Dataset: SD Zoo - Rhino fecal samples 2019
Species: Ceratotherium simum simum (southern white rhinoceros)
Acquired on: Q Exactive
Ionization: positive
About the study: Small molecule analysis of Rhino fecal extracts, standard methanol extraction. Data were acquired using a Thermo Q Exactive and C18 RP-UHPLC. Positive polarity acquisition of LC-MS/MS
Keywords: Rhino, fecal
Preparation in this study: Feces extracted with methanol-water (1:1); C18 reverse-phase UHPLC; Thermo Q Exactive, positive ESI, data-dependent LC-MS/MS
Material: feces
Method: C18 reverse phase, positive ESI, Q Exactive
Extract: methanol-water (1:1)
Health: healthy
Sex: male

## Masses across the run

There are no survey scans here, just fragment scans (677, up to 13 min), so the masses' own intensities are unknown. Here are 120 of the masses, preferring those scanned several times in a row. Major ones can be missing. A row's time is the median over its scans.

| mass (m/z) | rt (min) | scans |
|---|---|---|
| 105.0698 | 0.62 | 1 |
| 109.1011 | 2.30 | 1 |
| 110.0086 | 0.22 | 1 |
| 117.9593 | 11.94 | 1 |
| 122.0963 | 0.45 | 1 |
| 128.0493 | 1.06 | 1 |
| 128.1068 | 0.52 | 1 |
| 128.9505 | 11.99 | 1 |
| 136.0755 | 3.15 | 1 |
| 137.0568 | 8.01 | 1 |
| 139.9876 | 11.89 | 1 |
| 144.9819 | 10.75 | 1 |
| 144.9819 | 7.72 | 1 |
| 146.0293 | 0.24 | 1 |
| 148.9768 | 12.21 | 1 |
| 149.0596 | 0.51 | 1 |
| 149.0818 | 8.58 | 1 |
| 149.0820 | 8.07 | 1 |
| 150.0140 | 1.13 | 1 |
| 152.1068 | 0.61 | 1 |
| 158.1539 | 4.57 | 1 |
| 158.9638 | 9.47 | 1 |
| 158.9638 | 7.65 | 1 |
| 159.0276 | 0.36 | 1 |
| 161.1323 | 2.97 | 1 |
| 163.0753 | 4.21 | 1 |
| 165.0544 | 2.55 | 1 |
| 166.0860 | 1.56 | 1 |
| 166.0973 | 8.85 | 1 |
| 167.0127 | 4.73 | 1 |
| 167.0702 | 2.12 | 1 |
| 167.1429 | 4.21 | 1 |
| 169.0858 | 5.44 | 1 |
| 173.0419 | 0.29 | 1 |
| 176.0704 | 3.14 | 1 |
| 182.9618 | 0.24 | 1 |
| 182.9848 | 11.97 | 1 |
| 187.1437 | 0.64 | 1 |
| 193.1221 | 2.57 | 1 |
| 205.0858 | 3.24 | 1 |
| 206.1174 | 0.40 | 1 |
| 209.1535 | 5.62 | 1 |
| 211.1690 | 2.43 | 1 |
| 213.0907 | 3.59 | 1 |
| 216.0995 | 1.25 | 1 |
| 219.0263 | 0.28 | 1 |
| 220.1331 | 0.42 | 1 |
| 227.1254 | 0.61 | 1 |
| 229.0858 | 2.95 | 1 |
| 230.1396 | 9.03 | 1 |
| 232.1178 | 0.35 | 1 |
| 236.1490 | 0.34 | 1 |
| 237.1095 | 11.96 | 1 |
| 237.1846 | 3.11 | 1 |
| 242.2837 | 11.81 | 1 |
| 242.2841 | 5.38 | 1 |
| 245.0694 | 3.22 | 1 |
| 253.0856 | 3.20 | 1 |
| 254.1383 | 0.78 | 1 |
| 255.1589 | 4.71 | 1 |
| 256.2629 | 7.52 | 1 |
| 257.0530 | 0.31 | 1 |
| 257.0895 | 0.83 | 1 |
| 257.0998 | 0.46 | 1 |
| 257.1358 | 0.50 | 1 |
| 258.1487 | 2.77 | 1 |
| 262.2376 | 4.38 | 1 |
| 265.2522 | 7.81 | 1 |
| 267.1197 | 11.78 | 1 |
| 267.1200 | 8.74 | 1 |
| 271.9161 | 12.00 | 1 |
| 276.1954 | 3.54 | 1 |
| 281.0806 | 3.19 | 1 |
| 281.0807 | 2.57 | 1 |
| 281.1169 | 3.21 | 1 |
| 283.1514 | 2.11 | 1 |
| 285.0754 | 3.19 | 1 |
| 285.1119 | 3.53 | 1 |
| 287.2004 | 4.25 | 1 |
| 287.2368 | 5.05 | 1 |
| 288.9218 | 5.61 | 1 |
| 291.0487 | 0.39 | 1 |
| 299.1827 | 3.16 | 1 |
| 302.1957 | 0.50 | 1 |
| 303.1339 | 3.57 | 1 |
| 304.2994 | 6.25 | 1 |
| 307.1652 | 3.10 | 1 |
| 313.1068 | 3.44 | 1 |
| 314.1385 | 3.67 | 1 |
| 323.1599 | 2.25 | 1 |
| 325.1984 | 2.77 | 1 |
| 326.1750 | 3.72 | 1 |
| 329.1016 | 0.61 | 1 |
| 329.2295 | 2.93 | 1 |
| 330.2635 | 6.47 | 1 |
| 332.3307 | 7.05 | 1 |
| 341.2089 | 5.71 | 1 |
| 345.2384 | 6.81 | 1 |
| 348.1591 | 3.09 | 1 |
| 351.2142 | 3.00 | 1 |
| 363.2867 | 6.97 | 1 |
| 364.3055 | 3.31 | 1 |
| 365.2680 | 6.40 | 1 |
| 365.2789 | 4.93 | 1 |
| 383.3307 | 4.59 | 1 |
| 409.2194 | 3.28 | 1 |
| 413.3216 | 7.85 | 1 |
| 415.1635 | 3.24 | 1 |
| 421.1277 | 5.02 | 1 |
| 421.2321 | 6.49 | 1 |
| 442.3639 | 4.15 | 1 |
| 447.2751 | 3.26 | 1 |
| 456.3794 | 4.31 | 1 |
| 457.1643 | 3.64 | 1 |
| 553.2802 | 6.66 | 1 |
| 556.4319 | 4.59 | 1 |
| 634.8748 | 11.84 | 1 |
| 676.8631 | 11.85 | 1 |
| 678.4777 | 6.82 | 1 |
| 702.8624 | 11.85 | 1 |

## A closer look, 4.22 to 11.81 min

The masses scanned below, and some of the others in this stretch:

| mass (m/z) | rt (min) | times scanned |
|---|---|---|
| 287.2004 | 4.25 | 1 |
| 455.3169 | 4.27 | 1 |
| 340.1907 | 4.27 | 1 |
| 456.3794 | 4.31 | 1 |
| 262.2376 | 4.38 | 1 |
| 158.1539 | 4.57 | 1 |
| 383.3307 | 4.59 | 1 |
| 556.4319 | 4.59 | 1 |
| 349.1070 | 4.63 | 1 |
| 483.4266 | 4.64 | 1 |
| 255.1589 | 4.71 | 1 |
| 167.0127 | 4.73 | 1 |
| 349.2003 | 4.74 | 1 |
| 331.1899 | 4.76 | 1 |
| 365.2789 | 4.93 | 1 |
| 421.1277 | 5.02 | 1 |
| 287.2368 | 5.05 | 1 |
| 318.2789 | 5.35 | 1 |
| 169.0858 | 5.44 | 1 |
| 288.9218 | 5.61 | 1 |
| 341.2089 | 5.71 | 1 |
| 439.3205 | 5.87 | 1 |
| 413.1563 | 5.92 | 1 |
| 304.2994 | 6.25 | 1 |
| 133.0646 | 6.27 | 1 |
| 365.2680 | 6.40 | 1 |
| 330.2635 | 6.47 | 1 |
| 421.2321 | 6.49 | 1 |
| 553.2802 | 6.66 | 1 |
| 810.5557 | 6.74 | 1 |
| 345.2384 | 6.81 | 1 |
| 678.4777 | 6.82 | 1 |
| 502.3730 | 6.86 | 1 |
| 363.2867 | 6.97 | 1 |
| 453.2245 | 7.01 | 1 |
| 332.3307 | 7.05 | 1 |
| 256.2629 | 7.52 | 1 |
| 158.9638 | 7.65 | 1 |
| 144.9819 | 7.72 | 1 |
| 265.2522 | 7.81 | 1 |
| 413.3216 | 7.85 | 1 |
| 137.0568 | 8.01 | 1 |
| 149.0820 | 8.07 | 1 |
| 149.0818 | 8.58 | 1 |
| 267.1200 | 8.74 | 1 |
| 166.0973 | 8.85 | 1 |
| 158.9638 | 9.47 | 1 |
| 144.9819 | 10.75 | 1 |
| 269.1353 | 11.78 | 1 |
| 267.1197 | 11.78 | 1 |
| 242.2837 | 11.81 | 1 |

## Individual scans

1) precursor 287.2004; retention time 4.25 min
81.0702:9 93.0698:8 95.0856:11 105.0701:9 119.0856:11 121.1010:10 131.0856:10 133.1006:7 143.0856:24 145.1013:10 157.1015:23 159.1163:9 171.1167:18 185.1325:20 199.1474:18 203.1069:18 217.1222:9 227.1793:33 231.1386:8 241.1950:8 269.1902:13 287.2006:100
Ion formula C19H27O2+; adduct and structure open. (p = 1.00).
Peaks: 81.0702 = C6H9+ | 93.0698 = C7H9+ | 95.0856 = C7H11+ | 105.0701 = C8H9+ | 119.0856 = C9H11+ | 121.1010 = C9H13+ | 131.0856 = C10H11+ | 133.1006 = C10H13+ | 143.0856 = C11H11+ | 145.1013 = C11H13+ | 157.1015 = C12H13+ | 159.1163 = C12H15+ | 171.1167 = C13H15+ | 185.1325 = C14H17+ | 199.1474 = C15H19+ | 203.1069 = C13H15O2+ | 217.1222 = C14H17O2+ | 227.1793 = C17H23+ | 231.1386 = C15H19O2+ | 241.1950 = C18H25+ | 269.1902 = C19H25O+ | 287.2006 = precursor

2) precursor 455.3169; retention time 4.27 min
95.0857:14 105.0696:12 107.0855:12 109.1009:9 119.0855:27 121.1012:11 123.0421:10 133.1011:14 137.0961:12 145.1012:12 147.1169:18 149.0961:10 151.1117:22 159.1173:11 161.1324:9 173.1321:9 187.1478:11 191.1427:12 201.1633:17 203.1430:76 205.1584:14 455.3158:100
Ion formula probably C29H43O4+. This scan alone may not settle the call. (p = 0.85).
Peaks: 95.0857 = C7H11+ | 105.0696 = C8H9+ | 107.0855 = C8H11+ | 109.1009 = C8H13+ | 119.0855 = C9H11+ | 121.1012 = C9H13+ | 133.1011 = C10H13+ | 137.0961 = C9H13O+ | 145.1012 = C11H13+ | 147.1169 = C11H15+ | 149.0961 = C10H13O+ | 151.1117 = C10H15O+ | 159.1173 = C12H15+ | 161.1324 = C12H17+ | 173.1321 = C13H17+ | 187.1478 = C14H19+ | 191.1427 = C13H19O+ | 201.1633 = C15H21+ | 203.1430 = C14H19O+ | 205.1584 = C14H21O+ | 455.3158 = precursor

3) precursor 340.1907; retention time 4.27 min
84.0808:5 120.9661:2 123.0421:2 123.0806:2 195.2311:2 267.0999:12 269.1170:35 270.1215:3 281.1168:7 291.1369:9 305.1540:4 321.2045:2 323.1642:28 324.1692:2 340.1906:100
Ion formula C21H26NO3+; adduct and structure open. (p = 0.93).
Peaks: 84.0808 = C5H10N+ | 123.0806 = C8H11O+ | 269.1170 = C17H17O3+ | 281.1168 = C18H17O3+ | 291.1369 = C20H19O2+ | 305.1540 = C21H21O2+ | 323.1642 = C21H23O3+ | 340.1906 = precursor

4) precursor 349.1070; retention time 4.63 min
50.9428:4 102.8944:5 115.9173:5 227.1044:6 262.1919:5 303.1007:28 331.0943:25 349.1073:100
Ion formula C21H17O5+; adduct and structure open.

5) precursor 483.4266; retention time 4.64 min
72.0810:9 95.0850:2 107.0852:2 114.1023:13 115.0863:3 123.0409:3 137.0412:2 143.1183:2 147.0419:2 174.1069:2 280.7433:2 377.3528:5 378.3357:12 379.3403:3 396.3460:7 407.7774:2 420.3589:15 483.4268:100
Likely formula C27H54N4O3 ([M+H]+, ion C27H55N4O3+). (p = 0.90).
Structure candidates for C27H54N4O3 [M+H]+, most likely first: N=C(N)NCCCCNC(=O)CCCCCCCCCCCCCCCCCCCCC(=O)O (in silico) 13% | CN(C)C(=N)NCCCCNC(=O)CCCCCCCCCCCCCCCCCCC(=O)O (in silico) 8% | none of these 79%
Peaks: 72.0810 = C4H10N+ | 95.0850 = C7H11+ | 107.0852 = C8H11+ | 114.1023 = C5H12N3+ | 115.0863 = C5H11N2O+ | 143.1183 = C7H15N2O+ | 377.3528 = C24H45N2O+ | 378.3357 = C24H44NO2+ | 420.3589 = C25H46N3O2+ | 483.4268 = precursor

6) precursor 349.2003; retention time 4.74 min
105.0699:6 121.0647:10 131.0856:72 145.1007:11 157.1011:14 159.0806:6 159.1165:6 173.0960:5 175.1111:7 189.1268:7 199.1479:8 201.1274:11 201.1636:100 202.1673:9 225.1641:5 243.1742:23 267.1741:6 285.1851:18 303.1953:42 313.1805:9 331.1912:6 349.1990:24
Likely formula C20H28O5 ([M+H]+, ion C20H29O5+). (p = 0.82).
Peaks: 105.0699 = C8H9+ | 121.0647 = C8H9O+ | 131.0856 = C10H11+ | 145.1007 = C11H13+ | 157.1011 = C12H13+ | 159.0806 = C11H11O+ | 159.1165 = C12H15+ | 173.0960 = C12H13O+ | 175.1111 = C12H15O+ | 189.1268 = C13H17O+ | 199.1479 = C15H19+ | 201.1274 = C14H17O+ | 201.1636 = C15H21+ | 225.1641 = C17H21+ | 243.1742 = C17H23O+ | 267.1741 = C19H23O+ | 285.1851 = C19H25O2+ | 303.1953 = C19H27O3+ | 313.1805 = C20H25O3+ | 331.1912 = C20H27O4+ | 349.1990 = precursor

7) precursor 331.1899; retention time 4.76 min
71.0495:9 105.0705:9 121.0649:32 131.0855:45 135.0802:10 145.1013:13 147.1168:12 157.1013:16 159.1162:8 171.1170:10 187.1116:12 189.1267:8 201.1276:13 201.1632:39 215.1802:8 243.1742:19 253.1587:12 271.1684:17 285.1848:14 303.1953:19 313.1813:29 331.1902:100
Elutes with scan 6, and together they fit one molecule, C20H28O5, as [M+H]+ there and [M+H-H2O]+ here. So this ion is probably C20H27O4+.
Peaks: 71.0495 = C4H7O+ | 105.0705 = C8H9+ | 121.0649 = C8H9O+ | 131.0855 = C10H11+ | 135.0802 = C9H11O+ | 145.1013 = C11H13+ | 147.1168 = C11H15+ | 157.1013 = C12H13+ | 159.1162 = C12H15+ | 171.1170 = C13H15+ | 187.1116 = C13H15O+ | 189.1267 = C13H17O+ | 201.1276 = C14H17O+ | 201.1632 = C15H21+ | 215.1802 = C16H23+ | 243.1742 = C17H23O+ | 253.1587 = C18H21O+ | 271.1684 = C18H23O2+ | 285.1848 = C19H25O2+ | 303.1953 = C19H27O3+ | 331.1902 = precursor

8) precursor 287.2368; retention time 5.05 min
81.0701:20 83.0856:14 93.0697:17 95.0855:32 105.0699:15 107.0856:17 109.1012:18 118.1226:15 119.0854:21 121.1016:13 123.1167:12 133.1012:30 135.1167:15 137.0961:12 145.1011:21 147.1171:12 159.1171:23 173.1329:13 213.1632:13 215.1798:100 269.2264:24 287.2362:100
Ion formula C20H31O+; adduct and structure open. (p = 0.99).
Peaks: 81.0701 = C6H9+ | 83.0856 = C6H11+ | 93.0697 = C7H9+ | 95.0855 = C7H11+ | 105.0699 = C8H9+ | 107.0856 = C8H11+ | 109.1012 = C8H13+ | 119.0854 = C9H11+ | 121.1016 = C9H13+ | 123.1167 = C9H15+ | 133.1012 = C10H13+ | 135.1167 = C10H15+ | 137.0961 = C9H13O+ | 145.1011 = C11H13+ | 147.1171 = C11H15+ | 159.1171 = C12H15+ | 173.1329 = C13H17+ | 213.1632 = C16H21+ | 215.1798 = C16H23+ | 269.2264 = C20H29+ | 287.2362 = precursor

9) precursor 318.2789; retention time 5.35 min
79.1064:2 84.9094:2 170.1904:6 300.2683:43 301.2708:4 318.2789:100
Ion formula C21H36NO+; adduct and structure open. (p = 1.00).
Peaks: 170.1904 = C11H24N+ | 300.2683 = C21H34N+ | 318.2789 = precursor

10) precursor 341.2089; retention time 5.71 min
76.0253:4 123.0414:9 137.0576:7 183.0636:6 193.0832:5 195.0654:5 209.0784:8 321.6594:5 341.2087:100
Ion formula probably C20H30NaO3+. Another ion of the same compound would help confirm this.

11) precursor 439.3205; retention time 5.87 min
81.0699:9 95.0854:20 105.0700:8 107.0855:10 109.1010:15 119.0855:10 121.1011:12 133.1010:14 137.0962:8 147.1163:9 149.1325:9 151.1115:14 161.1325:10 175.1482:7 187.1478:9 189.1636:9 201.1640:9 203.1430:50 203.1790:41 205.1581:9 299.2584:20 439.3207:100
Level 3: related to the [M+H-H2O]+ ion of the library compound, CC(=CCCC(C)C1CCC2(C)C3=CCC4C(C)(C)C(=O)CCC4(C)C3CCC12C)C(=O)O, with +O -CH2 (+1.9793 Da). Ion formula C29H43O3+. The formula is firmer than the structure.
Peaks: 81.0699 = C6H9+ | 95.0854 = C7H11+ | 105.0700 = C8H9+ | 107.0855 = C8H11+ | 109.1010 = C8H13+ | 119.0855 = C9H11+ | 121.1011 = C9H13+ | 133.1010 = C10H13+ | 137.0962 = C9H13O+ | 147.1163 = C11H15+ | 149.1325 = C11H17+ | 151.1115 = C10H15O+ | 161.1325 = C12H17+ | 175.1482 = C13H19+ | 187.1478 = C14H19+ | 189.1636 = C14H21+ | 201.1640 = C15H21+ | 203.1430 = C14H19O+ | 203.1790 = C15H23+ | 205.1581 = C14H21O+ | 439.3207 = precursor

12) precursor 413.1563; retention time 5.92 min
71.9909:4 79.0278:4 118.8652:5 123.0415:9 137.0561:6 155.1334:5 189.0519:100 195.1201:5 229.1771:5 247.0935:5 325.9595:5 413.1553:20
Ion formula probably C21H26NaO7+. (p = 0.84).
Peaks: 123.0415 = C5H8NaO2+ | 189.0519 = C9H10NaO3+ | 247.0935 = C12H16NaO4+ | 413.1553 = precursor

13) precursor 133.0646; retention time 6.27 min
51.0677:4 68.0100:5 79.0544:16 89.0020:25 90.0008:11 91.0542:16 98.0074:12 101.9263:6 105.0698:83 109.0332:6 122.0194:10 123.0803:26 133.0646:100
Ion formula probably C9H9O+. The call may need more than this one scan. (p = 0.84).
Structure candidates for C9H10O2 [M+H-H2O]+, most likely first: 3,5-dimethylbenzoic acid, Cc1cc(C)cc(C(=O)O)c1 32% | 3,4-Dimethylbenzoic acid, Cc1ccc(C(=O)O)cc1C 4% | none of these 64%
Peaks: 79.0544 = C6H7+ | 91.0542 = C7H7+ | 105.0698 = C8H9+ | 133.0646 = precursor

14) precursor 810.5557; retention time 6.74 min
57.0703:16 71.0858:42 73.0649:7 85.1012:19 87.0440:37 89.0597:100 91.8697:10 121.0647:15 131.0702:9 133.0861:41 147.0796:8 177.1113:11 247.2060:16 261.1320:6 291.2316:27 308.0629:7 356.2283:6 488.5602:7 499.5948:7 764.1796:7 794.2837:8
Likely formula C41H76O14 ([M+NH4]+, ion C41H80NO14+). (p = 0.92).
Structure candidates for C41H76O14 [M+NH4]+, most likely first: CCCCCCCCCc1ccc(OCCOCCOCCOCCOCCOCCOCCOCCOCCOCCOCCOCCOCCO)cc1 46% | CCCCCCC(C)(C)c1ccc(OCCOCCOCCOCCOCCOCCOCCOCCOCCOCCOCCOCCOCCO)cc1 7% | CCC(C)CCC(CC)c1ccc(OCCOCCOCCOCCOCCOCCOCCOCCOCCOCCOCCOCCOCCO)cc1 5% | CCCCCC(C)(CC)c1ccc(OCCOCCOCCOCCOCCOCCOCCOCCOCCOCCOCCOCCOCCO)cc1 4% | none of these 38%
Peaks: 57.0703 = C4H9+ | 71.0858 = C5H11+ | 73.0649 = C4H9O+ | 85.1012 = C6H13+ | 87.0440 = C4H7O2+ | 89.0597 = C4H9O2+ | 121.0647 = C8H9O+ | 131.0702 = C6H11O3+ | 133.0861 = C6H13O3+ | 147.0796 = C10H11O+ | 177.1113 = C8H17O4+ | 247.2060 = C17H27O+ | 291.2316 = C19H31O2+ | 356.2283 = C15H34NO8+

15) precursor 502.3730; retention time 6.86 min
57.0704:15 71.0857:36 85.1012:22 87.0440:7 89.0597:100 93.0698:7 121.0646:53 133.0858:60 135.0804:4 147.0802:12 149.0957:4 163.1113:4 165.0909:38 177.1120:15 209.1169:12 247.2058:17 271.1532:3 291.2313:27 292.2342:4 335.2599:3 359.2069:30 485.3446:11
Ion formula C27H52NO7+; adduct and structure open. (p = 1.00). Likely class: Benzene and substituted derivatives.
Peaks: 57.0704 = C4H9+ | 71.0857 = C5H11+ | 85.1012 = C6H13+ | 87.0440 = C4H7O2+ | 93.0698 = C7H9+ | 121.0646 = C8H9O+ | 147.0802 = C10H11O+ | 149.0957 = C10H13O+ | 165.0909 = C10H13O2+ | 209.1169 = C12H17O3+ | 247.2058 = C17H27O+ | 359.2069 = C18H31O7+

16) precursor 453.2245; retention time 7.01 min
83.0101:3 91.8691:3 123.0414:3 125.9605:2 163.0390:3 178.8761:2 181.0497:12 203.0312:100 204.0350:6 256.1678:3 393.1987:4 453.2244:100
Likely formula C25H34O6 ([M+Na]+, ion C25H34NaO6+). (p = 0.98).
Structure candidates for C25H34O6 [M+Na]+, most likely first: Myrothecisin C, CC(=O)OC1CC=C2C(CCC(C)C2(C)Cc2c(O)cc(CO)c(C=O)c2O)C1(C)C 16% | Stachybotrysin B, CC(=O)OC1CCC2(C)C(CCC(C)C23Cc2c(O)cc(CO)c(C=O)c2O3)C1(C)C 9% | Hongoquercin B, CC(=O)OC1CCC2(C)C3Cc4c(cc(C)c(C(=O)O)c4O)OC3(C)CCC2C1(C)C 5% | none of these 70%
Peaks: 181.0497 = C9H9O4+ | 203.0312 = C9H8NaO4+ | 453.2244 = precursor

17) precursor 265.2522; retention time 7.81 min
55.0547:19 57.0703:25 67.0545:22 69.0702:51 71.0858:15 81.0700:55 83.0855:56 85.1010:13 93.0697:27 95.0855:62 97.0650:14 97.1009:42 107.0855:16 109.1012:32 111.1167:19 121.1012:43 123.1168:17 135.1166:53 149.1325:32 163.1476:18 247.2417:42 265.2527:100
Ion formula C18H33O+; adduct and structure open. (p = 1.00).
Peaks: 55.0547 = C4H7+ | 57.0703 = C4H9+ | 67.0545 = C5H7+ | 69.0702 = C5H9+ | 71.0858 = C5H11+ | 81.0700 = C6H9+ | 83.0855 = C6H11+ | 85.1010 = C6H13+ | 93.0697 = C7H9+ | 95.0855 = C7H11+ | 97.0650 = C6H9O+ | 97.1009 = C7H13+ | 107.0855 = C8H11+ | 109.1012 = C8H13+ | 111.1167 = C8H15+ | 121.1012 = C9H13+ | 123.1168 = C9H15+ | 135.1166 = C10H15+ | 149.1325 = C11H17+ | 163.1476 = C12H19+ | 247.2417 = C18H31+ | 265.2527 = precursor

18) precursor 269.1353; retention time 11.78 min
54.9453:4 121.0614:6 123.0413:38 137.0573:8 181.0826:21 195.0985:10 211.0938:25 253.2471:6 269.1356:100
Likely formula C12H22O5 ([M+Na]+, ion C12H22NaO5+). (p = 0.83).
Peaks: 121.0614 = C6H10NaO+ | 123.0413 = C5H8NaO2+ | 137.0573 = C6H10NaO2+ | 181.0826 = C8H14NaO3+ | 195.0985 = C9H16NaO3+ | 211.0938 = C9H16NaO4+ | 269.1356 = precursor

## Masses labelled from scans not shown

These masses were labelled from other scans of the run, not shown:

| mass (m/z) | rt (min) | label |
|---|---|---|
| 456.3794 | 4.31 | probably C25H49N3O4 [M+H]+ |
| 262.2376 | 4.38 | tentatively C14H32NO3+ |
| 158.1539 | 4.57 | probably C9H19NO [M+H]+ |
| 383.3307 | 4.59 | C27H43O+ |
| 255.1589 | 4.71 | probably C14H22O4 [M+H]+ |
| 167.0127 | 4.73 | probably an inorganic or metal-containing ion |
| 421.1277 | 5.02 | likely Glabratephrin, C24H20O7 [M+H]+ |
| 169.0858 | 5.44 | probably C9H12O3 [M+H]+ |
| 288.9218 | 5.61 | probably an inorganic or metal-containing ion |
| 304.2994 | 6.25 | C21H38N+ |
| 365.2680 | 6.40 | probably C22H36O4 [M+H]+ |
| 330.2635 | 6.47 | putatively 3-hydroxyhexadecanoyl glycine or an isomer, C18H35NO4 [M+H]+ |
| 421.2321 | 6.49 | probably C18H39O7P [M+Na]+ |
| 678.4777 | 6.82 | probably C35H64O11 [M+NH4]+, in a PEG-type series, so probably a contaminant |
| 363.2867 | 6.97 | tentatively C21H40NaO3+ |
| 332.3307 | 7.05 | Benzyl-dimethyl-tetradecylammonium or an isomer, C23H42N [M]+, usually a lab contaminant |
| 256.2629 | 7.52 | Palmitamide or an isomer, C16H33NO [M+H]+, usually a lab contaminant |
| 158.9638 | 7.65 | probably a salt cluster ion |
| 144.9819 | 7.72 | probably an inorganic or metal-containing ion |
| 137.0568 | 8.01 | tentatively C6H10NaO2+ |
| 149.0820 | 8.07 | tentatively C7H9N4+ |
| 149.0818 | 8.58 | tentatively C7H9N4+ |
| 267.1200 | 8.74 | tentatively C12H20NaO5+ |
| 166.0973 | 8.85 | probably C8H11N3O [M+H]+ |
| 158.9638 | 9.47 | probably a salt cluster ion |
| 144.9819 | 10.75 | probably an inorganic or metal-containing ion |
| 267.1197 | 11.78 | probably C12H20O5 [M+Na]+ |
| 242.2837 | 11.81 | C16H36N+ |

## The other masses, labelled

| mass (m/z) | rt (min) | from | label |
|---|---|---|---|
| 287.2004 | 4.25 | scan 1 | C19H27O2+ |
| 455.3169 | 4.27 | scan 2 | tentatively C29H43O4+ |
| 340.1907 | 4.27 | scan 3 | C21H26NO3+ |
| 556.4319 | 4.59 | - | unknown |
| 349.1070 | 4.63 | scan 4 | probably C21H17O5+ |
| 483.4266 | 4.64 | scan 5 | probably C27H54N4O3 [M+H]+ |
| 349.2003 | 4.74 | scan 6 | probably C20H28O5 [M+H]+ |
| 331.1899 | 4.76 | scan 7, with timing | probably [M+H-H2O]+ of the molecule that gives 349.2003 (C20H28O5) |
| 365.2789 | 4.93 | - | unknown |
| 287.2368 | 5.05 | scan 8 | C20H31O+ |
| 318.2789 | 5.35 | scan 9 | C21H36NO+ |
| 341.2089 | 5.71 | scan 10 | tentatively C20H30NaO3+ |
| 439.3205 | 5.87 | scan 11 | C29H43O3+ |
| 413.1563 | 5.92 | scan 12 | tentatively C21H26NaO7+ |
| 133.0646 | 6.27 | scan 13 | tentatively C9H9O+ |
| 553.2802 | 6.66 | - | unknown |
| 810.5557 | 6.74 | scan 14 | probably C41H76O14 [M+NH4]+ |
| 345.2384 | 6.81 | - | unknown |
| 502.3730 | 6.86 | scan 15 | C27H52NO7+, in a PEG-type series, so probably a contaminant |
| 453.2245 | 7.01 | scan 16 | probably C25H34O6 [M+Na]+ |
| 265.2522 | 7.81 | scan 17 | C18H33O+ |
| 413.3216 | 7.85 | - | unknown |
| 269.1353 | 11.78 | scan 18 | probably C12H22O5 [M+Na]+ |

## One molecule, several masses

- At 4.74 min, 2 masses probably come from one molecule, C20H28O5: 349.2003 [M+H]+ and 331.1899 [M+H-H2O]+.